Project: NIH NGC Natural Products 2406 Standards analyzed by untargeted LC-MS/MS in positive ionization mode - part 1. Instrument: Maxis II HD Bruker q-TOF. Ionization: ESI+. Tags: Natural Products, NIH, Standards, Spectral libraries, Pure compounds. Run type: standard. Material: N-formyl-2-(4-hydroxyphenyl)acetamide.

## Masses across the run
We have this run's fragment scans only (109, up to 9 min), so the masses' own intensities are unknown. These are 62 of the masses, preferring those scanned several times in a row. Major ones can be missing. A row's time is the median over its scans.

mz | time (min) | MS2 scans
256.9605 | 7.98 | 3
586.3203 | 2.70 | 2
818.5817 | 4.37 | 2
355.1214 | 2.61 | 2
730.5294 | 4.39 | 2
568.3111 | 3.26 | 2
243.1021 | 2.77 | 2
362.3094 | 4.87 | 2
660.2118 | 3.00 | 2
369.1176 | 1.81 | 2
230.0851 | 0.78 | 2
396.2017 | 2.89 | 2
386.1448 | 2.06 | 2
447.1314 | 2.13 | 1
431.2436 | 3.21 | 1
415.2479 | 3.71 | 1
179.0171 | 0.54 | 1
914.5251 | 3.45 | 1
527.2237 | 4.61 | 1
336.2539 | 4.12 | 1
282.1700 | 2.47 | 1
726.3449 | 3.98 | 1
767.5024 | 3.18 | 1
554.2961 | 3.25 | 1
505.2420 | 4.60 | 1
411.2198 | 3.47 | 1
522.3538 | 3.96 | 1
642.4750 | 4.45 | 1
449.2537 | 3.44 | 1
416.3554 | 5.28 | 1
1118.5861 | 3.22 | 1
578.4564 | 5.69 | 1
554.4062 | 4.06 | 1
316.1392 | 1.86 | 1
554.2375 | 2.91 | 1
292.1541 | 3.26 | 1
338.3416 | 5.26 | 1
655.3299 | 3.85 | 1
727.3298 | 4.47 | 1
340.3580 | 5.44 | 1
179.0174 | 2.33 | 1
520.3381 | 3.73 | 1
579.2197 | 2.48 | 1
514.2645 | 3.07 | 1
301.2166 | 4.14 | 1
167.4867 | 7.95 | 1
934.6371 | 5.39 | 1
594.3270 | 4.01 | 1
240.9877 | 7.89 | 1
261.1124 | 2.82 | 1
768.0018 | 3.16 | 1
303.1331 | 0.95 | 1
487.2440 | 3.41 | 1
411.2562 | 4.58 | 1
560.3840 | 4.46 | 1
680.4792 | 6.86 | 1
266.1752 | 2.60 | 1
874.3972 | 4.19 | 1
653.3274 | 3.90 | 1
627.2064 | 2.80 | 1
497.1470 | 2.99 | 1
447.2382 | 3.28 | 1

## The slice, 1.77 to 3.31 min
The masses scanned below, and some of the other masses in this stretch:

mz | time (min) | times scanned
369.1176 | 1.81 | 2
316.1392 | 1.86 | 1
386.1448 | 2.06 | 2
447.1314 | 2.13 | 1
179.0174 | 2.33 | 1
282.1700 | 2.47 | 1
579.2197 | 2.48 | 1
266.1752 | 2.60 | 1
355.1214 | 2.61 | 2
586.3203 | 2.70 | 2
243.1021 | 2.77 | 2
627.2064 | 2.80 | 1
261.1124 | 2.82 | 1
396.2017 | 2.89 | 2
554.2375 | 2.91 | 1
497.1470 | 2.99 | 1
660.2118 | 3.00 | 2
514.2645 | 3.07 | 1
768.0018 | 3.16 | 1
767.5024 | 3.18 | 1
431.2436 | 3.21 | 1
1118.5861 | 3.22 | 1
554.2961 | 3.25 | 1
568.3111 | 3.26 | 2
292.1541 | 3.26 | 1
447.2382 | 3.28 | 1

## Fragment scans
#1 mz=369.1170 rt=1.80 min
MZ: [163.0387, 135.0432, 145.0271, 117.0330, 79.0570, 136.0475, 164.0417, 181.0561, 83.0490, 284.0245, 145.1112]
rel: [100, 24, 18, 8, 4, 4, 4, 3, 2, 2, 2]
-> Likely formula C17H20O9 ([M+H]+, ion C17H21O9+). (p = 0.99). Class: Cinnamic acids and derivatives.
Peaks:
- 117.0330 C8H5O+
- 135.0432 C8H7O2+
- 145.0271 C9H5O2+
- 163.0387 C9H7O3+

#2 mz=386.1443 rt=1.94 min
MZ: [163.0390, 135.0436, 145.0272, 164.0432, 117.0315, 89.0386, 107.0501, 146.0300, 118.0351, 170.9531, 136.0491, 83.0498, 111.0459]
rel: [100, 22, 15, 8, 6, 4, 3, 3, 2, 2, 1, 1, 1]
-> Likely formula C17H20O9 ([M+NH4]+, ion C17H24NO9+). (p = 0.98).
Structure candidates for C17H20O9 [M+NH4]+, most likely first:
- 3-O-caffeoyl-1-methylquinic acid, COC1(C(=O)O)CC(O)C(O)C(OC(=O)C=Cc2ccc(O)c(O)c2)C1 (0.13)
- Methyl chlorogenate, COC(=O)C1(O)CC(O)C(O)C(OC(=O)C=Cc2ccc(O)c(O)c2)C1 (0.08)
- Methyl-4-O-caffeoylquinate, COC(=O)C1(O)CC(O)C(OC(=O)C=Cc2ccc(O)c(O)c2)C(O)C1 (0.05)
- COC1C(O)CC(O)(C(=O)O)CC1OC(=O)C=Cc1ccc(O)c(O)c1 (0.04)
- 3-O-caffeoyl-2-(2-butyl)-2-hydroxybutanedioic acid, CCC(C)C(O)(C(=O)O)C(OC(=O)C=Cc1ccc(O)c(O)c1)C(=O)O (0.03)
- not listed (0.67)
Peaks:
- 89.0386 C7H5+
- 135.0436 C8H7O2+
- 145.0272 C9H5O2+
- 163.0390 C9H7O3+

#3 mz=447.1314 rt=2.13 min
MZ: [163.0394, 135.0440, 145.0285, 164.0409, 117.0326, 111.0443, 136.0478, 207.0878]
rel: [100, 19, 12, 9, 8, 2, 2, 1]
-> Ion formula probably C22H23O10+. A better scan would help confirm this. (p = 0.73).
Peaks:
- 117.0326 C8H5O+
- 135.0440 C8H7O2+
- 145.0285 C9H5O2+
- 163.0394 C9H7O3+

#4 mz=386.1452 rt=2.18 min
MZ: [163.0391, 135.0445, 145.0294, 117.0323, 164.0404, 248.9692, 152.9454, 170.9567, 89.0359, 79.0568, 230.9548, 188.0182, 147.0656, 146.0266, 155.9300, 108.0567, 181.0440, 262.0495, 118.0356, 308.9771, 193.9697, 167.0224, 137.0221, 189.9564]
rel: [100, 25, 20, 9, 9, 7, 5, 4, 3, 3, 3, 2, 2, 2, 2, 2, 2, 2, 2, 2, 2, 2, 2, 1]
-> Likely formula C17H20O9 ([M+NH4]+, ion C17H24NO9+). (p = 0.96).
Structure candidates for C17H20O9 [M+NH4]+, most likely first:
- 3-O-caffeoyl-1-methylquinic acid, COC1(C(=O)O)CC(O)C(O)C(OC(=O)C=Cc2ccc(O)c(O)c2)C1 (0.13)
- Methyl chlorogenate, COC(=O)C1(O)CC(O)C(O)C(OC(=O)C=Cc2ccc(O)c(O)c2)C1 (0.08)
- Methyl-4-O-caffeoylquinate, COC(=O)C1(O)CC(O)C(OC(=O)C=Cc2ccc(O)c(O)c2)C(O)C1 (0.05)
- COC1C(O)CC(O)(C(=O)O)CC1OC(=O)C=Cc1ccc(O)c(O)c1 (0.04)
- 3-O-caffeoyl-2-(2-butyl)-2-hydroxybutanedioic acid, CCC(C)C(O)(C(=O)O)C(OC(=O)C=Cc1ccc(O)c(O)c1)C(=O)O (0.03)
- not listed (0.67)
Peaks:
- 117.0323 C8H5O+
- 135.0445 C8H7O2+
- 145.0294 C9H5O2+
- 163.0391 C9H7O3+

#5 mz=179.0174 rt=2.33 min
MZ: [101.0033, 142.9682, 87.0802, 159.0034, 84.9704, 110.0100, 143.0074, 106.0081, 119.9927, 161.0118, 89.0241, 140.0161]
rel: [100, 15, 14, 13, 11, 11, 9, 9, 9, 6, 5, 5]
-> Ion formula C4H12NaO2S2+; adduct and structure open. Another ion of the same compound would help confirm this. (p = 0.95).
Peaks:
- 101.0033 C2H6NaOS+

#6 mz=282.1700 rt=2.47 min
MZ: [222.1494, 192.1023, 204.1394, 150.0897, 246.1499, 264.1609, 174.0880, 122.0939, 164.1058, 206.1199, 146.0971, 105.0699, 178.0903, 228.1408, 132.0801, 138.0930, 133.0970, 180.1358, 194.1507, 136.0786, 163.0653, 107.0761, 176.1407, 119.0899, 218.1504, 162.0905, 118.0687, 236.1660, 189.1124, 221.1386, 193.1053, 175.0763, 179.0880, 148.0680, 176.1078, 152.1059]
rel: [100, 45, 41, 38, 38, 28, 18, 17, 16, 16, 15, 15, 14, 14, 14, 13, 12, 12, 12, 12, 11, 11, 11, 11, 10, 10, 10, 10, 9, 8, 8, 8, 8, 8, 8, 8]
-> Likely formula C15H23NO4 ([M+H]+, ion C15H24NO4+). (p = 0.78).
Peaks:
- 105.0699 C8H9+
- 132.0801 C9H10N+
- 138.0930 C8H12NO+
- 146.0971 C10H12N+
- 150.0897 C9H12NO+
- 152.1059 C9H14NO+
- 162.0905 C10H12NO+
- 164.1058 C10H14NO+
- 176.1078 C11H14NO+
- 189.1124 C9H17O4+
- 192.1023 C11H14NO2+
- 204.1394 C13H18NO+
- 206.1199 C12H16NO2+
- 222.1494 C13H20NO2+
- 228.1408 C15H18NO+
- 236.1660 C14H22NO2+
- 246.1499 C15H20NO2+
- 264.1609 C15H22NO3+

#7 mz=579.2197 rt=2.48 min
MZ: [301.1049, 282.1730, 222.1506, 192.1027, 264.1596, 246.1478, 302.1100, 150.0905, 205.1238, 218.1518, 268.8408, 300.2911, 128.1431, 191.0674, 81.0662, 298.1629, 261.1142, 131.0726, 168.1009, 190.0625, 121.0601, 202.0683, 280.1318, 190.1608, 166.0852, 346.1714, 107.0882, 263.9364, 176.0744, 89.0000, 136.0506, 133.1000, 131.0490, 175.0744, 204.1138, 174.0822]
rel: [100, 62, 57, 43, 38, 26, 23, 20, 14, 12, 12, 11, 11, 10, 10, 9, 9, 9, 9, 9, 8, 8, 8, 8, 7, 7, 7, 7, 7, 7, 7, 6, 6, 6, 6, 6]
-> Likely formula C15H18O5 ([2M+Na]+, ion C30H36NaO10+). Another ion of the same compound would help confirm this. (p = 0.80).
Peaks:
- 89.0000 C4H2NaO+
- 131.0490 C9H7O+
- 191.0674 C9H12NaO3+
- 205.1238 C13H17O2+
- 261.1142 C15H17O4+

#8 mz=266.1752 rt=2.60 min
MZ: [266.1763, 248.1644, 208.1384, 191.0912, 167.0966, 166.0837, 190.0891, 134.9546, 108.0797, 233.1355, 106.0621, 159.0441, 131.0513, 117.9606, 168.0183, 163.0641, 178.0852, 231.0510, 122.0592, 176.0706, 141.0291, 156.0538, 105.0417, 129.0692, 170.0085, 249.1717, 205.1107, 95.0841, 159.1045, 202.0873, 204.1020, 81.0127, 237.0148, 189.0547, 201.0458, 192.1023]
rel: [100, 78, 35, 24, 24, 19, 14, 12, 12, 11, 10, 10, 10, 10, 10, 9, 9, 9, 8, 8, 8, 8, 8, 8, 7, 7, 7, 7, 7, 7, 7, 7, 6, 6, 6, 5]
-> Ion formula probably C15H24NO3+.

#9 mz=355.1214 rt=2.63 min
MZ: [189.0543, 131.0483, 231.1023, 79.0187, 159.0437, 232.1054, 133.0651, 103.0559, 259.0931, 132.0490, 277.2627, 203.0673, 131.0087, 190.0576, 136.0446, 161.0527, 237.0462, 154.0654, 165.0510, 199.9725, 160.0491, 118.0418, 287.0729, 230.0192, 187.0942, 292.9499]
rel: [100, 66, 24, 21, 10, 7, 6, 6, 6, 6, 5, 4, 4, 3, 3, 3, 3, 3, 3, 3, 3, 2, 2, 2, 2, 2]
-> Ion formula probably C20H19O6+. A better scan would help confirm this. (p = 0.75).
Peaks:
- 79.0187 C5H3O+
- 103.0559 C8H7+
- 131.0483 C9H7O+
- 133.0651 C9H9O+
- 159.0437 C10H7O2+
- 189.0543 C11H9O3+
- 231.1023 C14H15O3+

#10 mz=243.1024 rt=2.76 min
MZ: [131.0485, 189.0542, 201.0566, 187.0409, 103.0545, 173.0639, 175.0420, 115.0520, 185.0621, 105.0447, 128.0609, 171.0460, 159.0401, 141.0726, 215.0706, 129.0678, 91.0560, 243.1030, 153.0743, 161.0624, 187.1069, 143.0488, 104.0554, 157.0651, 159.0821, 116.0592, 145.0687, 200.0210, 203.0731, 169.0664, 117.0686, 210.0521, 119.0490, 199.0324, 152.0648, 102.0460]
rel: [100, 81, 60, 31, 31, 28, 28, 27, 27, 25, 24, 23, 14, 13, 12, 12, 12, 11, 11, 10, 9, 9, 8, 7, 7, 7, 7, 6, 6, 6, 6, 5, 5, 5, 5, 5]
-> Ion formula C15H15O3+; adduct and structure open. (p = 1.00). Class: Coumarins and derivatives.
Peaks:
- 91.0560 C7H7+
- 103.0545 C8H7+
- 117.0686 C9H9+
- 119.0490 C8H7O+
- 131.0485 C9H7O+
- 143.0488 C10H7O+
- 157.0651 C11H9O+
- 159.0821 C11H11O+
- 169.0664 C12H9O+
- 171.0460 C11H7O2+
- 187.0409 C11H7O3+
- 189.0542 C11H9O3+
- 201.0566 C12H9O3+
- 215.0706 C13H11O3+
- 243.1030 precursor

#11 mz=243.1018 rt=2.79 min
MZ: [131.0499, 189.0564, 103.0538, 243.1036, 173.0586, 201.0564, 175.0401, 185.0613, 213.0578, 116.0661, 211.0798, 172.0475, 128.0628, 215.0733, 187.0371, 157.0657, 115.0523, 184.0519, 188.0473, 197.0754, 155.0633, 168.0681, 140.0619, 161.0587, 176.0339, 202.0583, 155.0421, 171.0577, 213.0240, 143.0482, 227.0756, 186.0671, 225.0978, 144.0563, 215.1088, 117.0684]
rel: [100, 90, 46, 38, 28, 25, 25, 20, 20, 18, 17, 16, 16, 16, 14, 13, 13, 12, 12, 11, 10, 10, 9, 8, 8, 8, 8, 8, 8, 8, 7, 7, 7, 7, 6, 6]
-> Ion formula C15H15O3+; adduct and structure open. (p = 1.00). Class: Coumarins and derivatives.
Peaks:
- 103.0538 C8H7+
- 131.0499 C9H7O+
- 143.0482 C10H7O+
- 157.0657 C11H9O+
- 161.0587 C10H9O2+
- 173.0586 C11H9O2+
- 175.0401 C10H7O3+
- 185.0613 C12H9O2+
- 187.0371 C11H7O3+
- 189.0564 C11H9O3+
- 201.0564 C12H9O3+
- 215.1088 C14H15O2+
- 243.1036 precursor

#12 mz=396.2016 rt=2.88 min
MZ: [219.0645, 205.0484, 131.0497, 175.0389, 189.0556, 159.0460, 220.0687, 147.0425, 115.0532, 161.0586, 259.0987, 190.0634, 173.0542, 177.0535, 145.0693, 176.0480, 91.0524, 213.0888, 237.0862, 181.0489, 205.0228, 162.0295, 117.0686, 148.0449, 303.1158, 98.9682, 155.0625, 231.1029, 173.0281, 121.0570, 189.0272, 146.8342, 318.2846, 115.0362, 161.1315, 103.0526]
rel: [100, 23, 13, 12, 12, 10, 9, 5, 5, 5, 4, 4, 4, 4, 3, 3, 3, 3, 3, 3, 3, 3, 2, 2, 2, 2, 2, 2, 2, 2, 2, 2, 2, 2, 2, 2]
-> [M+NH4]+ of C20H26O7; probably COc1cc2oc(=O)ccc2cc1C(O)C(OC(=O)CC(C)C)C(C)(C)O or a near isomer. (p = 0.84). Class: Coumarins and derivatives.
Structure candidates for C20H26O7 [M+NH4]+, most likely first:
- COc1cc2oc(=O)ccc2cc1C(O)C(OC(=O)CC(C)C)C(C)(C)O (0.40)
- COc1cc2oc(=O)ccc2cc1C(OC(=O)CC(C)C)C(O)C(C)(C)O (0.36)
- not listed (0.24)
Peaks:
- 115.0532 C9H7+
- 131.0497 C9H7O+
- 147.0425 C9H7O2+
- 159.0460 C10H7O2+
- 161.0586 C10H9O2+
- 175.0389 C10H7O3+
- 189.0556 C11H9O3+
- 205.0484 C11H9O4+
- 219.0645 C12H11O4+

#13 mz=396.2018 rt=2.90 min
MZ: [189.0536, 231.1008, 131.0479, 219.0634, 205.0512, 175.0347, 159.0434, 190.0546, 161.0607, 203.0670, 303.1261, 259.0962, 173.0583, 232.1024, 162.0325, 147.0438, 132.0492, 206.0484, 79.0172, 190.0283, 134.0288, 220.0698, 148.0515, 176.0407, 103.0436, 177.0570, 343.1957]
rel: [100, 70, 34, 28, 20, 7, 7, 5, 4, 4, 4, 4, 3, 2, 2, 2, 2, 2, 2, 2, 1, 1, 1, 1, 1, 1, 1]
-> Likely formula C20H26O7 ([M+NH4]+, ion C20H30NO7+). (p = 0.76). Class: Coumarins and derivatives.
Peaks:
- 131.0479 C9H7O+
- 159.0434 C10H7O2+
- 161.0607 C10H9O2+
- 189.0536 C11H9O3+
- 205.0512 C11H9O4+
- 219.0634 C12H11O4+
- 231.1008 C14H15O3+
- 303.1261 C17H19O5+

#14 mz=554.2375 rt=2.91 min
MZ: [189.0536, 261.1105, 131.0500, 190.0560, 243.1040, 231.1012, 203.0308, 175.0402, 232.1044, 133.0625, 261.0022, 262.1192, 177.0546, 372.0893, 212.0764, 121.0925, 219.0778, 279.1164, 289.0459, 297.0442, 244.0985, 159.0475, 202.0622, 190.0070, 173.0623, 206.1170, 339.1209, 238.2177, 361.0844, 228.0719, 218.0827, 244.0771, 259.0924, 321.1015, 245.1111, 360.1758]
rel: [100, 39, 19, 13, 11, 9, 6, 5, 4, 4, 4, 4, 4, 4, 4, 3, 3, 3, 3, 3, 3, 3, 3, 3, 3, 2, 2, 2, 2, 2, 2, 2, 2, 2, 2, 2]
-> Ion formula probably C30H36NO9+. (p = 0.70).
Peaks:
- 131.0500 C9H7O+
- 175.0402 C10H7O3+
- 189.0536 C11H9O3+
- 231.1012 C14H15O3+
- 261.1105 C15H17O4+

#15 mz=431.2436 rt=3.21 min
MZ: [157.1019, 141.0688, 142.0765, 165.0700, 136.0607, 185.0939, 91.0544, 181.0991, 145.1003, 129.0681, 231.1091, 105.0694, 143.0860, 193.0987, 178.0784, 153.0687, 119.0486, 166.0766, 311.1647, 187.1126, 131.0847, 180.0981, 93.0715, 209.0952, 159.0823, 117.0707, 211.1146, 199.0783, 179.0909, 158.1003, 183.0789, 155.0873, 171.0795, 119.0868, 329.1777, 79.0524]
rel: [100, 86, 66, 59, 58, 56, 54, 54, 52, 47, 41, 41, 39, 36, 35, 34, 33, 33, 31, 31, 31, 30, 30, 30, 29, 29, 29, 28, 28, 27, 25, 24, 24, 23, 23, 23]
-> Ion formula probably C25H35O6+. (p = 0.61).
Peaks:
- 79.0524 C6H7+
- 91.0544 C7H7+
- 93.0715 C7H9+
- 105.0694 C8H9+
- 117.0707 C9H9+
- 119.0486 C8H7O+
- 119.0868 C9H11+
- 129.0681 C10H9+
- 131.0847 C10H11+
- 141.0688 C11H9+
- 143.0860 C11H11+
- 145.1003 C11H13+
- 153.0687 C12H9+
- 155.0873 C12H11+
- 157.1019 C12H13+
- 159.0823 C11H11O+
- 165.0700 C13H9+
- 171.0795 C12H11O+
- 179.0909 C7H15O5+
- 181.0991 C14H13+
- 183.0789 C13H11O+
- 187.1126 C13H15O+
- 209.0952 C15H13O+
- 311.1647 C20H23O3+
- 329.1777 C20H25O4+

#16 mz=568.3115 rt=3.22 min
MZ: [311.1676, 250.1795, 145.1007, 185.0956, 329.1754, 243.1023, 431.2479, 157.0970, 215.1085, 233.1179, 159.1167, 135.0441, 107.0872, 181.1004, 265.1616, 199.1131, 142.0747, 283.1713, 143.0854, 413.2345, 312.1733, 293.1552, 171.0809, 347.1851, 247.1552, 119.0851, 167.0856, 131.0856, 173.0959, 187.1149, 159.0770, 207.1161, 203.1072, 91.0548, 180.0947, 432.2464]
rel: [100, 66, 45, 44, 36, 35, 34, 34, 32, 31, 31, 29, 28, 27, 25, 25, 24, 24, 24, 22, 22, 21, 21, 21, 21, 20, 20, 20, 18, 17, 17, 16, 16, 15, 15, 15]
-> Ion formula probably C29H46NO10+. (p = 0.52).
Peaks:
- 91.0548 C7H7+
- 107.0872 C8H11+
- 119.0851 C9H11+
- 131.0856 C10H11+
- 135.0441 C8H7O2+
- 143.0854 C11H11+
- 145.1007 C11H13+
- 159.1167 C12H15+
- 167.0856 C13H11+
- 171.0809 C12H11O+
- 173.0959 C12H13O+
- 181.1004 C14H13+
- 185.0956 C13H13O+
- 199.1131 C14H15O+
- 203.1072 C13H15O2+
- 207.1161 C16H15+
- 215.1085 C14H15O2+
- 233.1179 C14H17O3+
- 243.1023 C15H15O3+
- 247.1552 C12H23O5+
- 250.1795 C15H24NO2+
- 283.1713 C19H23O2+
- 293.1552 C20H21O2+
- 329.1754 C20H25O4+
- 347.1851 C20H27O5+
- 413.2345 C18H37O10+

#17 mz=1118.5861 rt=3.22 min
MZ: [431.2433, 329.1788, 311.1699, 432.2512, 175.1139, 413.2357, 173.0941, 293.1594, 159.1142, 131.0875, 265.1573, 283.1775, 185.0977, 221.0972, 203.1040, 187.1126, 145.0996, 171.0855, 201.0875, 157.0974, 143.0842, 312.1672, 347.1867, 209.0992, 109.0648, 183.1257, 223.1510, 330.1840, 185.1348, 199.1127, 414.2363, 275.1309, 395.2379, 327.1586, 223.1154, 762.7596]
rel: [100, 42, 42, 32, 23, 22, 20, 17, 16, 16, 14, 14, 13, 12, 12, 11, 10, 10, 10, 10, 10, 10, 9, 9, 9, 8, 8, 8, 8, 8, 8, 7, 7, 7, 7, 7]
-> Likely formula C55H88O23 ([M+H]+, ion C55H89O23+). The selected precursor is its M+1 isotope peak. (p = 0.78)

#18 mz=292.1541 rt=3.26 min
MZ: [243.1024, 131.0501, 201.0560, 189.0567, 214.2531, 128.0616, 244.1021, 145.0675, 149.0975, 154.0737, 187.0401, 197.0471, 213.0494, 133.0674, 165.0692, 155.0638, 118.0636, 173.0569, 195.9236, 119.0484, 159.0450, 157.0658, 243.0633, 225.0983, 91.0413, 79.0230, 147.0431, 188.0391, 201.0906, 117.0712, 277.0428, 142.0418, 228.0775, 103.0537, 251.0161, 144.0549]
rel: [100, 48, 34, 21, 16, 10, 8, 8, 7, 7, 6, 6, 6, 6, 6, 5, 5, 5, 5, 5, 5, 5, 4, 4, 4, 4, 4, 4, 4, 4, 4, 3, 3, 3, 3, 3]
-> Ion formula C16H22NO4+; adduct and structure open. (p = 0.90).
Peaks:
- 118.0636 C8H8N+
- 119.0484 C8H7O+
- 131.0501 C9H7O+
- 147.0431 C9H7O2+
- 149.0975 C10H13O+
- 157.0658 C11H9O+
- 159.0450 C10H7O2+
- 165.0692 C13H9+
- 243.1024 C15H15O3+

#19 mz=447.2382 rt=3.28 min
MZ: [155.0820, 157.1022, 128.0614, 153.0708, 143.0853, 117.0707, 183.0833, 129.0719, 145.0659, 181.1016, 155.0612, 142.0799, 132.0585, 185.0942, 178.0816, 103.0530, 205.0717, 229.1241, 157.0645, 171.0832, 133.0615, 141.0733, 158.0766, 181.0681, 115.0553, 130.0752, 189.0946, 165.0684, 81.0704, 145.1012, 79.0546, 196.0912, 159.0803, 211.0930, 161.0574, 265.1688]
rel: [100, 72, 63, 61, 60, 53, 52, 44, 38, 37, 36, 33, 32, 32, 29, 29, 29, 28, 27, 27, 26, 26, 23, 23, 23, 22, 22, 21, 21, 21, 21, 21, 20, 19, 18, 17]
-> Ion formula probably C25H35O7+. (p = 0.76).
Peaks:
- 79.0546 C6H7+
- 81.0704 C6H9+
- 103.0530 C8H7+
- 115.0553 C9H7+
- 117.0707 C9H9+
- 143.0853 C11H11+
- 145.0659 C10H9O+
- 145.1012 C11H13+
- 153.0708 C12H9+
- 157.0645 C11H9O+
- 157.1022 C12H13+
- 159.0803 C11H11O+
- 165.0684 C13H9+
- 181.1016 C14H13+
- 185.0942 C13H13O+
- 205.0717 C8H13O6+
- 229.1241 C15H17O2+

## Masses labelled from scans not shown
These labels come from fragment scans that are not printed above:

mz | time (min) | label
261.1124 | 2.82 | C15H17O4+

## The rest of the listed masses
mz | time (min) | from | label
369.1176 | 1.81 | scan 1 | probably C17H20O9 [M+H]+
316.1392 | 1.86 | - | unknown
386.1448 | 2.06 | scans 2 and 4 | probably C17H20O9 [M+NH4]+
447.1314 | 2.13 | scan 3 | tentatively C22H23O10+
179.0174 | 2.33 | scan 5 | probably C4H12NaO2S2+
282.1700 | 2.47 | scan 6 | probably C15H23NO4 [M+H]+
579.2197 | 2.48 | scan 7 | probably C15H18O5 [2M+Na]+
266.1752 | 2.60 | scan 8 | tentatively C15H24NO3+
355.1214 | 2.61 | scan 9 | tentatively C20H19O6+
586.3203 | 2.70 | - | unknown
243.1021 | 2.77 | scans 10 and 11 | C15H15O3+
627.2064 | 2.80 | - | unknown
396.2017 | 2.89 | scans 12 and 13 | likely COc1cc2oc(=O)ccc2cc1C(O)C(OC(=O)CC(C)C)C(C)(C)O or an isomer, C20H26O7 [M+NH4]+
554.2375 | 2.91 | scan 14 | tentatively C30H36NO9+
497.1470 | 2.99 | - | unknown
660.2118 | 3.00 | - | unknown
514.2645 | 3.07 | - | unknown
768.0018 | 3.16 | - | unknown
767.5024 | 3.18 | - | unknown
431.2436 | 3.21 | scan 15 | tentatively C25H35O6+
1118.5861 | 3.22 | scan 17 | perhaps an isotope peak of C55H89O23+
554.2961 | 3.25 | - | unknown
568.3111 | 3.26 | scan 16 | tentatively C29H46NO10+
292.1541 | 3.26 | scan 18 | C16H22NO4+
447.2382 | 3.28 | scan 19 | tentatively C25H35O7+